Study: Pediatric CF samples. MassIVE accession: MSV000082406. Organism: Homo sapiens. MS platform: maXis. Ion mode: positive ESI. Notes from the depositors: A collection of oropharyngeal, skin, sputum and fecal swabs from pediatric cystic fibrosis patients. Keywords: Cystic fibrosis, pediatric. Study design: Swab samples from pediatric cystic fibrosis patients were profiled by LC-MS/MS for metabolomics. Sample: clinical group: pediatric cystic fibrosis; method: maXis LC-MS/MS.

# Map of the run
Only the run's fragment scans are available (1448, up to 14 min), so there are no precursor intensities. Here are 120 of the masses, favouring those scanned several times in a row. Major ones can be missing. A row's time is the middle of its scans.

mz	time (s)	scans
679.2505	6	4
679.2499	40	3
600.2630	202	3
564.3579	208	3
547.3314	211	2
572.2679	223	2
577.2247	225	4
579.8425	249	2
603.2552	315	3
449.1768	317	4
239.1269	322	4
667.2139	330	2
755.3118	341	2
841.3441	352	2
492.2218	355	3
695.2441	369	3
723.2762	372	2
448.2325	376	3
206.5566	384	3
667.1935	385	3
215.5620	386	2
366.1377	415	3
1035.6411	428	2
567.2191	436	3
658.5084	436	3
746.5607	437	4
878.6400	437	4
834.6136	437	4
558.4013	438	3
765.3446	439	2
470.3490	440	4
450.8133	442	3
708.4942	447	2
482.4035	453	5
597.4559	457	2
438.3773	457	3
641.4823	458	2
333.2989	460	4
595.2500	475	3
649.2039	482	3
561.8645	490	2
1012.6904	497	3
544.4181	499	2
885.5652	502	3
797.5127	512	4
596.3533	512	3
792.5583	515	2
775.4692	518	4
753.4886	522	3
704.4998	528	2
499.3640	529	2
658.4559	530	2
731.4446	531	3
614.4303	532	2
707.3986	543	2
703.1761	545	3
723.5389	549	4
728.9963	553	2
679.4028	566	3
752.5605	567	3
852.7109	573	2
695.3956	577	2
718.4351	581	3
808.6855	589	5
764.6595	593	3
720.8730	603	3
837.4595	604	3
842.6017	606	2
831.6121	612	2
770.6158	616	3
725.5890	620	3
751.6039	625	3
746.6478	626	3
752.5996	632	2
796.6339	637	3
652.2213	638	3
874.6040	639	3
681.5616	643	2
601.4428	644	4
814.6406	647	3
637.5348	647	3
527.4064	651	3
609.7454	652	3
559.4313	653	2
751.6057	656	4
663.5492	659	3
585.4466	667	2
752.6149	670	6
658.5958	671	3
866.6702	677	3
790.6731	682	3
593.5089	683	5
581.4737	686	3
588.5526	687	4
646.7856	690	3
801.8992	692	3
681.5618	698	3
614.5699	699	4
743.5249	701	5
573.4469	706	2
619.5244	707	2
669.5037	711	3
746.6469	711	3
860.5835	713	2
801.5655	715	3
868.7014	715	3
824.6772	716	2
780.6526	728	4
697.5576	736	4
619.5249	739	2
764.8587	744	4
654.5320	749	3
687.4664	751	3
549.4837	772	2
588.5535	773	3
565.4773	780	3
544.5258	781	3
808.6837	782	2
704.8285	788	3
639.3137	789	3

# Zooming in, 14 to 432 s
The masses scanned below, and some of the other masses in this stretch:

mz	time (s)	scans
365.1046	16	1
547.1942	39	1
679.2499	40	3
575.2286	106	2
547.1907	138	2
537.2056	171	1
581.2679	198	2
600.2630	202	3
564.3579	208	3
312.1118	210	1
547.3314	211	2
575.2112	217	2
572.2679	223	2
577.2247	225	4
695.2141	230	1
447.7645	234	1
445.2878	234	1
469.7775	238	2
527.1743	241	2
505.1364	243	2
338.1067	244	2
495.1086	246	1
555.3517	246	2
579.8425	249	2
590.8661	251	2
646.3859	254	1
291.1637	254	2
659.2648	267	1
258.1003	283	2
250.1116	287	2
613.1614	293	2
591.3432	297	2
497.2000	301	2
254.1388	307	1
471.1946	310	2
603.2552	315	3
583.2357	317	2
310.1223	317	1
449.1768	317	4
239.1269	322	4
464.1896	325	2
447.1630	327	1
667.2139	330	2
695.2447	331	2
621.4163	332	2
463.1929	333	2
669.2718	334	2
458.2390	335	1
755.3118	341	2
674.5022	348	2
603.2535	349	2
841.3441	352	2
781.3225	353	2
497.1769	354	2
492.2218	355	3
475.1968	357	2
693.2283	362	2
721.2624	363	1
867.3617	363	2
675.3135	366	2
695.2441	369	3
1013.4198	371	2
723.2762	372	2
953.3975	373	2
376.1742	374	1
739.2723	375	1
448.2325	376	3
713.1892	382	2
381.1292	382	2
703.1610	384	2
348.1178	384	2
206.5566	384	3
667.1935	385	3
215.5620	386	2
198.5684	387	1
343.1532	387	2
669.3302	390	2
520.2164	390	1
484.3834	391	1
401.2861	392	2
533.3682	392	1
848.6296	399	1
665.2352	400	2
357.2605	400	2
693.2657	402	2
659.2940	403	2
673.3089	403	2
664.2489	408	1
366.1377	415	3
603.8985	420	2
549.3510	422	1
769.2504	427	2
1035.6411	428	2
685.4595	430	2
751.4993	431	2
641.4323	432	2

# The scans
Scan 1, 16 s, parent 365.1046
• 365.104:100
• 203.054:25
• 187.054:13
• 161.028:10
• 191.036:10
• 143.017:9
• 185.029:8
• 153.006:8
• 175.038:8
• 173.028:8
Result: The ion is C12H22NaO11+. This scan alone may not settle the call.

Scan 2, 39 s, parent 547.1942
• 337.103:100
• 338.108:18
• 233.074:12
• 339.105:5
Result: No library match. Tentative formulas, best first: C23H35N2O11S+ 0.35.

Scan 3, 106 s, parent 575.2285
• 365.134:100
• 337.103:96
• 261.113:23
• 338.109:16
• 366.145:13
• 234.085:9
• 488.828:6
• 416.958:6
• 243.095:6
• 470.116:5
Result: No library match. Formula: undetermined.

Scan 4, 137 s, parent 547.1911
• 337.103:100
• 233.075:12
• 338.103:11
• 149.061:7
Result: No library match. Tentative formulas, best first: C26H31N2O11+ 0.19.

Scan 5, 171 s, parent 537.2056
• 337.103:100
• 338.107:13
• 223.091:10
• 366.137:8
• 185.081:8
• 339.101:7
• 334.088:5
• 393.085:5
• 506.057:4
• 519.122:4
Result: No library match. Formula: undetermined.

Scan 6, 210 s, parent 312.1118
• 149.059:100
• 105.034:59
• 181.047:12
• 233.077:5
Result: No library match. Formula: undetermined.

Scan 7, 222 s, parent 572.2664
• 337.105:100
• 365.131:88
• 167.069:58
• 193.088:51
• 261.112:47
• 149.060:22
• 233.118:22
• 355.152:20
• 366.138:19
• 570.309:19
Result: The ion is C27H42NO12+. Estimated probability 0.97. Likely class: Lignan glycosides. This scan alone may not settle the call.
Assigned peaks: 149.060: C9H9O2+; 167.069: C9H11O3+; 193.088: C14H11N+•; 233.118: C14H17O3+; 261.112: C15H17O4+; 365.131: C14H23NO10+•; 366.138: C14H24NO10+

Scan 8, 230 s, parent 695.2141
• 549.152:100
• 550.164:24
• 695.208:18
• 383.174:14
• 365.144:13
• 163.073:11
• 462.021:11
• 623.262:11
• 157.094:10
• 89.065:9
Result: Ion formula probably C30H40NaO17+. This scan alone may not settle the call. Much of the strong signal is not assigned to this ion.

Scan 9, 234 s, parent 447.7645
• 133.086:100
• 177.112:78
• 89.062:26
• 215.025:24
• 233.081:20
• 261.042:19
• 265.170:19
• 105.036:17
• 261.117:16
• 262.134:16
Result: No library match. Formula: undetermined. Small ions: 133.086 C6H13O3+. Possible markers: 133.086 (polyethylene glycol unit).

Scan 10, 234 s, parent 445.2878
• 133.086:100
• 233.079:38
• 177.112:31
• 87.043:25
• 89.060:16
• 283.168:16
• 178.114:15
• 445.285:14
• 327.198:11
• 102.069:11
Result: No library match. Formula: undetermined. Small ions: 133.086 C6H13O3+, 89.060 C4H9O2+, 87.043 C4H7O2+. Possible markers: 133.086 (polyethylene glycol unit), 89.060 (polyethylene glycol unit).

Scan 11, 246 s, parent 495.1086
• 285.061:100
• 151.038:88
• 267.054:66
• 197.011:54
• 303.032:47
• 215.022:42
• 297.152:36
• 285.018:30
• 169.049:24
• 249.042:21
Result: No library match. Formula: undetermined.

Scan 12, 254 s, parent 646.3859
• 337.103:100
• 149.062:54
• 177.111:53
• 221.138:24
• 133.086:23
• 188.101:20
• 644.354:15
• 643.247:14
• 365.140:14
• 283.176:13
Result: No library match. Formula: undetermined. Small ions: 133.086 C6H13O3+. Possible markers: 133.086 (polyethylene glycol unit).

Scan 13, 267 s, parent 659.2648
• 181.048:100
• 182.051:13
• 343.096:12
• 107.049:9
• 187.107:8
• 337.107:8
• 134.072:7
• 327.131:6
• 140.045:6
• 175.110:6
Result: C34H43O13+; most likely C34H42O13 as [M+H]+. No structure assigned. This scan alone may not settle the call. Estimated probability 0.71.
Assigned peaks: 107.049: C7H7O+; 181.048: C9H9O4+; 337.107: C20H17O5+; 343.096: C22H15O4+

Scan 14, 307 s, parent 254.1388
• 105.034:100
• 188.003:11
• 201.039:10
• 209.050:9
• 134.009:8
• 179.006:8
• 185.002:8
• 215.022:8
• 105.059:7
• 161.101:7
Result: Ion formula probably C13H20NO4+. This scan alone may not settle the call. Estimated probability 0.70.
Assigned peaks: 105.034: C7H5O+

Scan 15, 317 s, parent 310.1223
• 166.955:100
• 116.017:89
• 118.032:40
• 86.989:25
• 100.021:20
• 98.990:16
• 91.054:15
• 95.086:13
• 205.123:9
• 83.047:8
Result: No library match. Formula: undetermined. Small ions: 91.054 C7H7+.

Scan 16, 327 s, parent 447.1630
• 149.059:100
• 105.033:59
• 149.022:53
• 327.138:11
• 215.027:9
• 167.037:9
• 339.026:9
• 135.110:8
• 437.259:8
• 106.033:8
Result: The ion is C23H27O9+. This ion alone may not settle the call. Estimated probability 0.90.
Assigned peaks: 105.033: C7H5O+; 149.022: C8H5O3+; 149.059: C9H9O2+

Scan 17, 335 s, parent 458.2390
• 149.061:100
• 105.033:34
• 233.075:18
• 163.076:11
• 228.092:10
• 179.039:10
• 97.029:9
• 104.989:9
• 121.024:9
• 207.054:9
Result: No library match. Formula: undetermined. Small ions: 97.029 C5H5O2+.

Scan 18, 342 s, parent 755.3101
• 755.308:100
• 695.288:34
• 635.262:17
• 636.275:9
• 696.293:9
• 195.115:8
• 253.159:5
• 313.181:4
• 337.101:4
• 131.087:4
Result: Ion formula probably C34H52NaO17+. This scan alone may not settle the call. Estimated probability 0.83.
Assigned peaks: 253.159: C18H21O+; 755.308: precursor

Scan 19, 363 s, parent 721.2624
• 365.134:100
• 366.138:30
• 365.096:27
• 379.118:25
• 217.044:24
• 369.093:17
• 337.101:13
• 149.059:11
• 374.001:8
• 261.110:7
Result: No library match. Formula: undetermined.

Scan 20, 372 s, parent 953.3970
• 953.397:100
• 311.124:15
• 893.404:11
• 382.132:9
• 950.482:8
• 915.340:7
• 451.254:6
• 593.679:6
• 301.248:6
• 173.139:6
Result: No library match. Formula: undetermined. Small ions: 173.139 C7H17N4O+.

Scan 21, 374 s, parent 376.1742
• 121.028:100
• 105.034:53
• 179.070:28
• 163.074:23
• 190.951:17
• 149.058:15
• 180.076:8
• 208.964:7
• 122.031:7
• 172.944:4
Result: The ion is C20H26NO6+. Estimated probability 0.95.
Assigned peaks: 105.034: C7H5O+; 121.028: C7H5O2+; 179.070: C10H11O3+

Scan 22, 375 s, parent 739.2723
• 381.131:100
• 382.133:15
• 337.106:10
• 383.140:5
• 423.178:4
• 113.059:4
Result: The ion is C40H44NaO12+. Estimated probability 0.95.
Assigned peaks: 113.059: C6H9O2+; 337.106: C20H17O5+

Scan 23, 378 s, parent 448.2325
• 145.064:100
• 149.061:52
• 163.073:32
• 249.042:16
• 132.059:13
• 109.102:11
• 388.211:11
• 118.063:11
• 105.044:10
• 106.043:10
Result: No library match. Formula: undetermined. Mass differences fit C2H4O2 to 388.211. Small ions: 105.044 C6H5N2+.

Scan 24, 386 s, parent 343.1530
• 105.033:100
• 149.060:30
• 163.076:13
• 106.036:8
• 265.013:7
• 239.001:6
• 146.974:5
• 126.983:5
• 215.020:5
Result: C20H23O5+; most likely C20H22O5 as [M+H]+. No structure assigned. Estimated probability 0.96.
Structure candidates for C20H22O5 [M+H]+, most likely first: Di(propylene glycol) dibenzoate, CC(COCC(C)OC(=O)c1ccccc1)OC(=O)c1ccccc1 (0.15); 2-(2-benzoyloxypropoxy)propyl benzoate, CC(COC(=O)c1ccccc1)OCC(C)OC(=O)c1ccccc1 (0.06); other (0.79)
Assigned peaks: 105.033: C7H5O+; 149.060: C9H9O2+; 163.076: C10H11O2+

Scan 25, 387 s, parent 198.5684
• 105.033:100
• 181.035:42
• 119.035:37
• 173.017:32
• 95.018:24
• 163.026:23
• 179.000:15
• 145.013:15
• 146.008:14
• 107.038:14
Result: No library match. Formula: undetermined.

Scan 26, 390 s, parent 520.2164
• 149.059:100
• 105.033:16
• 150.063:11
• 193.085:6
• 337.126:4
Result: C26H34NO10+; most likely C26H30O10 as [M+NH4]+. No structure assigned. Estimated probability 0.97.
Structure candidates for C26H30O10 [M+NH4]+, most likely first: O=C(CCC(=O)OCCOCCOC(=O)c1ccccc1)OCCOCCOC(=O)c1ccccc1 (in silico) (0.23); other (0.77)
Assigned peaks: 105.033: C7H5O+; 149.059: C9H9O2+; 193.085: C11H13O3+; 337.126: C17H21O7+

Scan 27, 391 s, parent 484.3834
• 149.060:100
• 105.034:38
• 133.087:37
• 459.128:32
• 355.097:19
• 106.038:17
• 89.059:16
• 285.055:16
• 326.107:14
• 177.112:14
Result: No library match. Formula: undetermined. Small ions: 89.059 C4H9O2+. Possible markers: 89.059 (polyethylene glycol unit).

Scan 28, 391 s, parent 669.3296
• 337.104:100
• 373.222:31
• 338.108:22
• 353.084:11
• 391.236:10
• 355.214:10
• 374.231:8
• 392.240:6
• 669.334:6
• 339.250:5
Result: C36H42FN8O4+ fits the precursor's mass; [M+H]+ of C36H41FN8O4. Structure not assigned.

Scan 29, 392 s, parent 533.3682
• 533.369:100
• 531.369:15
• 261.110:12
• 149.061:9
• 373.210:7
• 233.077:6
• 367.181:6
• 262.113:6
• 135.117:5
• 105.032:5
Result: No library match. Formula: undetermined. Small ions: 135.117 C10H15+.

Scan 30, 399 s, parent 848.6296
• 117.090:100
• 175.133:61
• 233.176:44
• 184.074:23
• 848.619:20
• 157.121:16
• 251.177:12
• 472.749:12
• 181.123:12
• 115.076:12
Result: Ion formula probably C42H90NO15+. Estimated probability 0.58.
Assigned peaks: 117.090: C6H13O2+; 157.121: C9H17O2+; 175.133: C9H19O3+; 233.176: C15H23NO+•; 848.619: precursor

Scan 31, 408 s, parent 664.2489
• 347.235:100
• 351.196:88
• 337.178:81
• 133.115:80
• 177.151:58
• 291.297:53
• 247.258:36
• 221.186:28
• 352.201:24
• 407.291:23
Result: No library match. Formula: undetermined.

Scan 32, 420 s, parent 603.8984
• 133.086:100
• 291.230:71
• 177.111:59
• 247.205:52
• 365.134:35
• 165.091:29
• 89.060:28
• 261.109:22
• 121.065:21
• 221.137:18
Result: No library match. Formula: undetermined. Small ions: 133.086 C6H13O3+, 121.065 C8H9O+, 89.060 C4H9O2+. Possible markers: 133.086 (polyethylene glycol unit), 89.060 (polyethylene glycol unit).

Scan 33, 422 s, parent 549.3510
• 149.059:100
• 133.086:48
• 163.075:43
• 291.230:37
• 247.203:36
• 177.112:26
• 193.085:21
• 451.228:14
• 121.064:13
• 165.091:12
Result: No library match. Formula: undetermined. Small ions: 165.091 C10H13O2+, 133.086 C6H13O3+. Possible markers: 133.086 (polyethylene glycol unit).

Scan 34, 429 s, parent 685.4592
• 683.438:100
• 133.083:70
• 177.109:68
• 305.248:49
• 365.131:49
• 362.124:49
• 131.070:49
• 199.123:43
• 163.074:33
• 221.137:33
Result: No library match. Formula: undetermined. Small ions: 131.070 C6H11O3+.

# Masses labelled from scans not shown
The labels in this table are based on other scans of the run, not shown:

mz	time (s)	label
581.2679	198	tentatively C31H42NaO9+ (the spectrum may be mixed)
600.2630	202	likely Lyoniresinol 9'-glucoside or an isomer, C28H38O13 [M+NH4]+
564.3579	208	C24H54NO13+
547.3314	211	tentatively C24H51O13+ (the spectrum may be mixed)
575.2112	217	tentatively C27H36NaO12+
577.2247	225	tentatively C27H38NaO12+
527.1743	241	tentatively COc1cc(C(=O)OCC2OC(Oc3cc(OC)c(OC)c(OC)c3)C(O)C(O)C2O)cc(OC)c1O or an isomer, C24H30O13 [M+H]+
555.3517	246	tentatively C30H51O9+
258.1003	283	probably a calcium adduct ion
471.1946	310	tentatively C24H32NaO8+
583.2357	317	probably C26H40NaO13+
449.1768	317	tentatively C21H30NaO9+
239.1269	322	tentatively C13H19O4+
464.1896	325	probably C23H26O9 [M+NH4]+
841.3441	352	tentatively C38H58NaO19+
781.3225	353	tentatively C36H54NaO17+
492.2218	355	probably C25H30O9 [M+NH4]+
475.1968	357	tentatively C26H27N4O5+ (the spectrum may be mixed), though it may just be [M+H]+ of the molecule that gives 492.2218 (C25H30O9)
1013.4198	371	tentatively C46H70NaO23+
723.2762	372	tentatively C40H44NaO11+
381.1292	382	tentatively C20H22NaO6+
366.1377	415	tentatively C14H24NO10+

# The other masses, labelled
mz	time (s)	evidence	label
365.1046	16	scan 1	probably C12H22NaO11+
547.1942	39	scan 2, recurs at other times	unknown (perhaps background, or a peak's tail)
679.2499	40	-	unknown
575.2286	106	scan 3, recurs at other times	unknown (perhaps background, or a peak's tail)
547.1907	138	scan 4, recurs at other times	unknown (perhaps background, or a peak's tail)
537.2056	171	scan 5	unknown
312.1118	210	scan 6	unknown
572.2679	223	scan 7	probably C27H42NO12+
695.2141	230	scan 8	tentatively C30H40NaO17+ (the spectrum may be mixed)
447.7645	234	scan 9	unknown
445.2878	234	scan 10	unknown
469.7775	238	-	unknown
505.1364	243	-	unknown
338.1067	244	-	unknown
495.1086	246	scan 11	unknown
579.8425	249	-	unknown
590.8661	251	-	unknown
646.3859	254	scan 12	unknown
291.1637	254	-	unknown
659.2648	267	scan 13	probably C34H42O13 [M+H]+
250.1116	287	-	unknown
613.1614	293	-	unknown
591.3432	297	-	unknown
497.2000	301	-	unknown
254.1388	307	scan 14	tentatively C13H20NO4+
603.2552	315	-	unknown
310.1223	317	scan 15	unknown
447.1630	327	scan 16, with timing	probably [M+H]+ of the molecule that gives 464.1896 (C23H26O9)
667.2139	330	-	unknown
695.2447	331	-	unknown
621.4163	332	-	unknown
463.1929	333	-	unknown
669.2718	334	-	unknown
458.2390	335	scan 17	unknown
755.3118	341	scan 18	tentatively C34H52NaO17+
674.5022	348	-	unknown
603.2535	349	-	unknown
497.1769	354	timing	probably [M+Na]+ of the molecule that gives 492.2218 (C25H30O9)
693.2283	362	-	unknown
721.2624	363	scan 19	unknown
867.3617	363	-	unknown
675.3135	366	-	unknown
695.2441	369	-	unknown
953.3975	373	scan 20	unknown
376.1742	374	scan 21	C20H26NO6+
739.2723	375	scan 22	C40H44NaO12+
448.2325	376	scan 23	unknown
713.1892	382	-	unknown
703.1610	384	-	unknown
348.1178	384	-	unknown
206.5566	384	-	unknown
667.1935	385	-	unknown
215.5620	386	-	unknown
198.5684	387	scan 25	unknown
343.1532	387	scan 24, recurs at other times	probably C20H22O5 [M+H]+ (perhaps background, or a peak's tail)
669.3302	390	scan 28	probably C36H41FN8O4 [M+H]+
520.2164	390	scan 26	probably C26H30O10 [M+NH4]+
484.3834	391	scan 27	unknown
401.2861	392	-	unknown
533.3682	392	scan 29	unknown
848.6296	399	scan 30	tentatively C42H90NO15+
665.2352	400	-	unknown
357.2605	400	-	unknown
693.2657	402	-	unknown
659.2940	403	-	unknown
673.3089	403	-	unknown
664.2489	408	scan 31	unknown
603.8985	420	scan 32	unknown
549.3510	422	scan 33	unknown
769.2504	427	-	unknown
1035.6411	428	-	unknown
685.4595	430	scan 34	unknown
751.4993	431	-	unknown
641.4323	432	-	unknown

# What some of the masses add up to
- At 325 s, 2 masses probably come from one molecule, C23H26O9: 464.1896 [M+NH4]+ and 447.1630 [M+H]+.
- At 355 s, 2 masses probably come from one molecule, C25H30O9: 492.2218 [M+NH4]+ and 497.1769 [M+Na]+.